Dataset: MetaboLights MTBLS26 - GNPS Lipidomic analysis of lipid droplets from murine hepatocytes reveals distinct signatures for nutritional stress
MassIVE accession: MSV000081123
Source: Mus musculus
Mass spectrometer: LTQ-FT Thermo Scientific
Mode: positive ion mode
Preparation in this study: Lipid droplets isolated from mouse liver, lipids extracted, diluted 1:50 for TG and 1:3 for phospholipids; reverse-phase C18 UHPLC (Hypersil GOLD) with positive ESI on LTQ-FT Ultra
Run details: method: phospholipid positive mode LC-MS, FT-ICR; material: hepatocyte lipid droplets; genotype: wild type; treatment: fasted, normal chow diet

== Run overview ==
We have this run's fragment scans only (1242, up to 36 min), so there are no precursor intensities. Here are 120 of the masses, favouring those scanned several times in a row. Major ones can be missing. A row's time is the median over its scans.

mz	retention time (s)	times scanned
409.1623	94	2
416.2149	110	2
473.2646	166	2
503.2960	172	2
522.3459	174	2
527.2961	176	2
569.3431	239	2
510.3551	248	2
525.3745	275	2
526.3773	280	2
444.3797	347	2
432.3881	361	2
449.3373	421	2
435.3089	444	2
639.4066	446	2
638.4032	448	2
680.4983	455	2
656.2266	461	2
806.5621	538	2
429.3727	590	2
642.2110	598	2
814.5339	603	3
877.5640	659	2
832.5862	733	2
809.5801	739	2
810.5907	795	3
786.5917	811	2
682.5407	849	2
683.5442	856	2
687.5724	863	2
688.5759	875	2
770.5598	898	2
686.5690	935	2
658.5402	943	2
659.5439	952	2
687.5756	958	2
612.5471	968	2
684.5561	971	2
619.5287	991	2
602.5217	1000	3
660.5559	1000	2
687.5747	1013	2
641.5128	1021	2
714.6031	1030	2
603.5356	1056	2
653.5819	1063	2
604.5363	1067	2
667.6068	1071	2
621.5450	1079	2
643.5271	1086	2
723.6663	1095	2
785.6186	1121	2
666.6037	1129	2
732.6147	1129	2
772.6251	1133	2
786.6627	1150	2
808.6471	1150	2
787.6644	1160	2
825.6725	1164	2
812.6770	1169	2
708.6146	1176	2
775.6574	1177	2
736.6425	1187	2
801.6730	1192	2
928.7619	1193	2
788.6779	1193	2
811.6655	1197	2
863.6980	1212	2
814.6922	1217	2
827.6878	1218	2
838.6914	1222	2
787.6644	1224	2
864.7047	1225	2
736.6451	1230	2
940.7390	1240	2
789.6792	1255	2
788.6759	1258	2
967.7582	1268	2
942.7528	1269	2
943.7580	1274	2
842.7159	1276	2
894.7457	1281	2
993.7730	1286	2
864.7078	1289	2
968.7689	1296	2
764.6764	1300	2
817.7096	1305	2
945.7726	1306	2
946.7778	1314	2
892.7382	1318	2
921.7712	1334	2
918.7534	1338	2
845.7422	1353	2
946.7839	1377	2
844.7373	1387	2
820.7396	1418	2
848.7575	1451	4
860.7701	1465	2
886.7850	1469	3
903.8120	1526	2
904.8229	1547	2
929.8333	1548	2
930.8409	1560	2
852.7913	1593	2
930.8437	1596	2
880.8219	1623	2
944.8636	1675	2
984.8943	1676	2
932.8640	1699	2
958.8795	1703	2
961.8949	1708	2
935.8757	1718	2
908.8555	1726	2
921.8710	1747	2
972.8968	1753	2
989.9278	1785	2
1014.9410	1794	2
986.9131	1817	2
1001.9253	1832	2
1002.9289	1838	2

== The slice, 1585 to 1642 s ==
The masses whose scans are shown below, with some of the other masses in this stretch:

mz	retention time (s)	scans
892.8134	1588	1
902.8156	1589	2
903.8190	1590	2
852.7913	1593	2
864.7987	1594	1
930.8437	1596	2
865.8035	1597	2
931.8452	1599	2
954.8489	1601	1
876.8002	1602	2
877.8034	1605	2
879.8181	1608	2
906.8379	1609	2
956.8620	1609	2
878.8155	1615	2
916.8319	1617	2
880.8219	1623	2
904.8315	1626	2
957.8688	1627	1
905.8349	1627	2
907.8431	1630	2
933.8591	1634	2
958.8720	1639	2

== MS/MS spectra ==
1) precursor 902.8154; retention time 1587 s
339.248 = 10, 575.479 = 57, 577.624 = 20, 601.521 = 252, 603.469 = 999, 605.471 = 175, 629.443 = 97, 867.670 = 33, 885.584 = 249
Tentative composition C57H108NO6+. Some main peaks are unassigned, so the spectrum may be mixed.

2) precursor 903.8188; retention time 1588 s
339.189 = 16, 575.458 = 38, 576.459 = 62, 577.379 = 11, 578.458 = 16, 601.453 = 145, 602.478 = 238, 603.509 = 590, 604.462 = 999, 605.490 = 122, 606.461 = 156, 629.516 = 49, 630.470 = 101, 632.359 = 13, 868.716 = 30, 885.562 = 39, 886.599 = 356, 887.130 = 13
Tentative composition C57H108NO6+. What was isolated is the M+1 isotope of that ion.

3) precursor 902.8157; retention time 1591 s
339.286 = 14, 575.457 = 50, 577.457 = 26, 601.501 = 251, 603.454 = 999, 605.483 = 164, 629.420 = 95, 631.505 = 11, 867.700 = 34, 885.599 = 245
Tentative composition C57H108NO6+. This scan alone may not settle the call. Some main peaks are unassigned, so the spectrum may be mixed.

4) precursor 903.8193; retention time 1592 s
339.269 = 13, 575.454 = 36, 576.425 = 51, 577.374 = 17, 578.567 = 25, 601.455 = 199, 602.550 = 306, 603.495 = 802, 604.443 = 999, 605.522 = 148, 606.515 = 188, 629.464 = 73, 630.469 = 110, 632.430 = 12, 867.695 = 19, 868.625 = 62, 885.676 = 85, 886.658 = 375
Tentative composition C57H108NO6+. What was isolated is the M+1 isotope of that ion.

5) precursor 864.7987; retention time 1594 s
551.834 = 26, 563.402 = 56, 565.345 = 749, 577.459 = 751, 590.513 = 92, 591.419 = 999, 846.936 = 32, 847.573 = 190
Tentative composition C54H106NO6+. This scan alone may not settle the call. Some main peaks are unassigned, so the spectrum may be mixed.

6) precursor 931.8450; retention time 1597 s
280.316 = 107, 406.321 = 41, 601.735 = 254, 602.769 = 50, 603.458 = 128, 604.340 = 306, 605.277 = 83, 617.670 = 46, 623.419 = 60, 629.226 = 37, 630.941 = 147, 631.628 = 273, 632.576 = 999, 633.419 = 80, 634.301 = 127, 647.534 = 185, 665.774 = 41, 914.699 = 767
Tentative composition C58H111N2O6+. Another ion of the same compound would help confirm this.

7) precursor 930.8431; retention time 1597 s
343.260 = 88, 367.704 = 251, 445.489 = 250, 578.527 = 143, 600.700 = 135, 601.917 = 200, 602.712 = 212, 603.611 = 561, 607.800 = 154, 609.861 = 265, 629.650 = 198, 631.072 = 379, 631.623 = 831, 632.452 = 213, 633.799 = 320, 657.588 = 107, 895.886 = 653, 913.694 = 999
Tentative composition C59H112NO6+. Some main peaks are unassigned, so the spectrum may be mixed.

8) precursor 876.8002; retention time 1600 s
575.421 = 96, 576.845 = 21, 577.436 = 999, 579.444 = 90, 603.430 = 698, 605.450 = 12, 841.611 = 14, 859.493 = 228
Tentative composition C55H106NO6+. This scan alone may not settle the call. Some main peaks are unassigned, so the spectrum may be mixed.

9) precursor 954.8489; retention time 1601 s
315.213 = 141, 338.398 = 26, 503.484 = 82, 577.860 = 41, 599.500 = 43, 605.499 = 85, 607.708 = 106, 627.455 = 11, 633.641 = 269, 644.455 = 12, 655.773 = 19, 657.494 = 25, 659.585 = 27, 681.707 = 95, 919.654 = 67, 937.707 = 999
Tentative composition C61H112NO6+. Some main peaks are unassigned, so the spectrum may be mixed.

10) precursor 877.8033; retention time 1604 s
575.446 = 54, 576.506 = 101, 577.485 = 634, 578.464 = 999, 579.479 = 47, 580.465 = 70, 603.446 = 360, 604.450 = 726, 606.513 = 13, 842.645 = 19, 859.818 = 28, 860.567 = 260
Tentative composition C55H106NO6+. What was isolated is the M+1 isotope of that ion.

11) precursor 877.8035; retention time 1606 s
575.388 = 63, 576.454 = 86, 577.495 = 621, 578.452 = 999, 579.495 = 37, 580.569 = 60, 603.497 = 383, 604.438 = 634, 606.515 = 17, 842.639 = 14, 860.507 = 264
Tentative composition C55H106NO6+. What was isolated is the M+1 isotope of that ion.

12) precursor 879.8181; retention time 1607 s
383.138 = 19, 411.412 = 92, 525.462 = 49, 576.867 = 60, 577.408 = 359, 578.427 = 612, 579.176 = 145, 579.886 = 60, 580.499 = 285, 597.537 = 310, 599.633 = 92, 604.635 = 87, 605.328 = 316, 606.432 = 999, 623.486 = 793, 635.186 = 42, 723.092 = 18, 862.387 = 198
Tentative composition C55H108NO6+. What was isolated is the M+1 isotope of that ion.

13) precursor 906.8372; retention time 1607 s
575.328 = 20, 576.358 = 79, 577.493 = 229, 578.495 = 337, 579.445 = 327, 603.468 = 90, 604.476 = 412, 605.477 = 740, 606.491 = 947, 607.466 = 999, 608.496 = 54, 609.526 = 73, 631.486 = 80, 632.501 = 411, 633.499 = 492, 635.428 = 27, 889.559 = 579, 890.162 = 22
Tentative composition C57H110NO6+. What was isolated is the M+2 isotope of that ion.

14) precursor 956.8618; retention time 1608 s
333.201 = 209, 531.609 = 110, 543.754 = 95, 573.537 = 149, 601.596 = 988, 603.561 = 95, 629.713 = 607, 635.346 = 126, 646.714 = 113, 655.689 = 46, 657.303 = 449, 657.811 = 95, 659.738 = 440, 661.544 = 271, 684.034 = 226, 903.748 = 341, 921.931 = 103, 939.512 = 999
Tentative composition C61H114NO6+.

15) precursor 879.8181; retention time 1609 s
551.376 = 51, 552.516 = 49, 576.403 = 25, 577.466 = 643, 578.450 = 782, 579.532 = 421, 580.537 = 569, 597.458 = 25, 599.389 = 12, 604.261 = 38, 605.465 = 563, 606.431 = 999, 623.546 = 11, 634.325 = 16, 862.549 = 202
Tentative composition C55H108NO6+. What was isolated is the M+1 isotope of that ion.

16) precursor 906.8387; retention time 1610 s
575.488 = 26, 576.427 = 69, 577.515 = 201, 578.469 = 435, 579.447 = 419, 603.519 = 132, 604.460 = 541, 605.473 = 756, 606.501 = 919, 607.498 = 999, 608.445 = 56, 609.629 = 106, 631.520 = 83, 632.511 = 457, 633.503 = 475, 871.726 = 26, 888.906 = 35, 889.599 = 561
Tentative composition C57H112NO6+. This scan alone may not settle the call. Some main peaks are unassigned, so the spectrum may be mixed.

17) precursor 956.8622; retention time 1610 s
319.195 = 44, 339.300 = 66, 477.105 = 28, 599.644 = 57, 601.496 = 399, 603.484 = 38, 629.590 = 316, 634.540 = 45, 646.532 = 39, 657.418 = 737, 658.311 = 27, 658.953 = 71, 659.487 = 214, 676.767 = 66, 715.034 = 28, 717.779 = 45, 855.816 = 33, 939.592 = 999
Tentative composition C61H114NO6+. Some main peaks are unassigned, so the spectrum may be mixed.

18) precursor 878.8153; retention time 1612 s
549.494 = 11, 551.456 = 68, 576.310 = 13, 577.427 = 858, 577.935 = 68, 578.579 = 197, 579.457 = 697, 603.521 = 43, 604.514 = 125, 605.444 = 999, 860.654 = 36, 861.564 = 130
Tentative composition C55H108NO6+. This scan alone may not settle the call. Some main peaks are unassigned, so the spectrum may be mixed.

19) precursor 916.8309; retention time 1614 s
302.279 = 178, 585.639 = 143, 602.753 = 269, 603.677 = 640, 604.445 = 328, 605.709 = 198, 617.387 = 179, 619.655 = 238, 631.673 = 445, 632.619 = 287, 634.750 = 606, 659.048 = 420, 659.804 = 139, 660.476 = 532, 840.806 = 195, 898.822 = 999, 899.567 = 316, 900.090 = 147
Tentative composition C58H110NO6+.

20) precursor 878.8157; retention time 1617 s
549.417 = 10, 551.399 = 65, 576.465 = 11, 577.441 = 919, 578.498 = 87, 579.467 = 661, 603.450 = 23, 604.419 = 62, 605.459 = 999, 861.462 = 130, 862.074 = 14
Tentative composition C55H108NO6+. Some main peaks are unassigned, so the spectrum may be mixed.

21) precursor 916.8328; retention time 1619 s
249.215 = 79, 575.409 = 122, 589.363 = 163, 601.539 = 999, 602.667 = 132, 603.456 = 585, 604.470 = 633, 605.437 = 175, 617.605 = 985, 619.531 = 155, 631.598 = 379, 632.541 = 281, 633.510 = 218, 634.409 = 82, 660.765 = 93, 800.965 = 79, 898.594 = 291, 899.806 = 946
Tentative composition C58H110NO6+.
Peak formulas, by exact mass: 601.539 C36H73O6+; 619.531 C39H71O5+; 631.598 C42H79O3+; 633.510 C39H69O6+; 899.806 C58H107O6+ (loss of NH3)

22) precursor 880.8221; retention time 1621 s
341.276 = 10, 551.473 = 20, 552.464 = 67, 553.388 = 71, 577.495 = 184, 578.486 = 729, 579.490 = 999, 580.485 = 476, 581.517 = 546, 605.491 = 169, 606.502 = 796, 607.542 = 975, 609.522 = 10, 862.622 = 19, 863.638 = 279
Tentative composition C55H108NO6+. What was isolated is the M+2 isotope of that ion.

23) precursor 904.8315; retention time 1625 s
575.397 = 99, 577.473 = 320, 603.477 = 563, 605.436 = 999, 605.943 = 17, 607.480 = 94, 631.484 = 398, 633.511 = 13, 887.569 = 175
Tentative composition C57H110NO6+. Some main peaks are unassigned, so the spectrum may be mixed.

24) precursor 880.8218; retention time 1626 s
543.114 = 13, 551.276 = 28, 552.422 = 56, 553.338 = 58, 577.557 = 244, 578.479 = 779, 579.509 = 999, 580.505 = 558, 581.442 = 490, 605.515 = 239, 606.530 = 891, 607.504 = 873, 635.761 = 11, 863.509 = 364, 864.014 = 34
Tentative composition C55H108NO6+. What was isolated is the M+2 isotope of that ion.

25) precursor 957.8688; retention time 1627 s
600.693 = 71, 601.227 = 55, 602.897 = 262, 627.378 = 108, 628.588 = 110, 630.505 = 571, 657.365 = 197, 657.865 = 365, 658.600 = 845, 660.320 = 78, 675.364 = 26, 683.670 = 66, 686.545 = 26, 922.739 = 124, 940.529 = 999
Tentative composition C61H114NO6+. What was isolated is the M+1 isotope of that ion.

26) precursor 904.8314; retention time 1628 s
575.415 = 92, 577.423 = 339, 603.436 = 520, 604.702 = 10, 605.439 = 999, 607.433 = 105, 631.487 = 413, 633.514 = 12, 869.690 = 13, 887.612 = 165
Composition C57H110NO6+; not identified further. This scan alone may not settle the call. Some main peaks are unassigned, so the spectrum may be mixed.

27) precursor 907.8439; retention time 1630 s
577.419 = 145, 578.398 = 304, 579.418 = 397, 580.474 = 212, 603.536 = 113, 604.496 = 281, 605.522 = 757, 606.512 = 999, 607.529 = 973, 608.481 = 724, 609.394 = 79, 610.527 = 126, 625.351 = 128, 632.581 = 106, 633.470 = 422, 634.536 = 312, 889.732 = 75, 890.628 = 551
Tentative composition C57H112NO6+. What was isolated is the M+1 isotope of that ion.

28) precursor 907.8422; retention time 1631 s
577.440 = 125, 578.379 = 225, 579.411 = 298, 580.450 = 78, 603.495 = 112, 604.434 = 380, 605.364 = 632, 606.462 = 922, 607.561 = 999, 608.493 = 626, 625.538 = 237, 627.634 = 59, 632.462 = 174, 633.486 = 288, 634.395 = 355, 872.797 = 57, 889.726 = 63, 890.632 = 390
Tentative composition C57H112NO6+. What was isolated is the M+1 isotope of that ion.

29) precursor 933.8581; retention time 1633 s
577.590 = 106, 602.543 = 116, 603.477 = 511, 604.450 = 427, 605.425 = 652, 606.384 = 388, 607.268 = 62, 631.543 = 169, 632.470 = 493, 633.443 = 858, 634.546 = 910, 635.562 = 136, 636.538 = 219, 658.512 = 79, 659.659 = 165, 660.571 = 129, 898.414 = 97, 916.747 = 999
Tentative composition C59H114NO6+. What was isolated is the M+1 isotope of that ion.

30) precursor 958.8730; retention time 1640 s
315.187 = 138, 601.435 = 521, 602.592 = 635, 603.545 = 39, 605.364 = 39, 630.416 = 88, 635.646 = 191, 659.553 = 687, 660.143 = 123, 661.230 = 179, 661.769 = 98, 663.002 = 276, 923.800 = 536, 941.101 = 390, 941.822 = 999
Tentative composition C61H116NO6+. This scan alone may not settle the call. Some main peaks are unassigned, so the spectrum may be mixed.

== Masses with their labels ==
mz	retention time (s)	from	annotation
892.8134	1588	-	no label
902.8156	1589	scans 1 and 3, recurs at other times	tentatively C57H108NO6+ (the spectrum may be mixed) (perhaps background, or a peak's tail)
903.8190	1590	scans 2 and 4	perhaps an isotope peak of C57H108NO6+
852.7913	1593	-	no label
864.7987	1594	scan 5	tentatively C54H106NO6+ (the spectrum may be mixed)
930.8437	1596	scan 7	tentatively C59H112NO6+ (the spectrum may be mixed)
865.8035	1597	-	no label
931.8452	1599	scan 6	tentatively C58H111N2O6+
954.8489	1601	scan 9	tentatively C61H112NO6+ (the spectrum may be mixed)
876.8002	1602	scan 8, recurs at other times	tentatively C55H106NO6+ (the spectrum may be mixed) (perhaps background, or a peak's tail)
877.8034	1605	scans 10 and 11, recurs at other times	perhaps an isotope peak of C55H106NO6+ (perhaps background, or a peak's tail)
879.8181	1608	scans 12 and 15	perhaps an isotope peak of C55H108NO6+
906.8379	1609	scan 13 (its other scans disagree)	perhaps an isotope peak of C57H110NO6+
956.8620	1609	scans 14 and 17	tentatively C61H114NO6+
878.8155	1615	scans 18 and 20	tentatively C55H108NO6+ (the spectrum may be mixed)
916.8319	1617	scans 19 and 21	tentatively C58H110NO6+
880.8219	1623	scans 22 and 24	perhaps an isotope peak of C55H108NO6+
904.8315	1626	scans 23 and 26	tentatively C57H110NO6+ (the spectrum may be mixed)
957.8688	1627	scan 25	perhaps an isotope peak of C61H114NO6+
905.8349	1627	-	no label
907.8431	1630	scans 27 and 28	perhaps an isotope peak of C57H112NO6+
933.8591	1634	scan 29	perhaps an isotope peak of C59H114NO6+
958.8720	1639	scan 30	tentatively C61H116NO6+ (the spectrum may be mixed)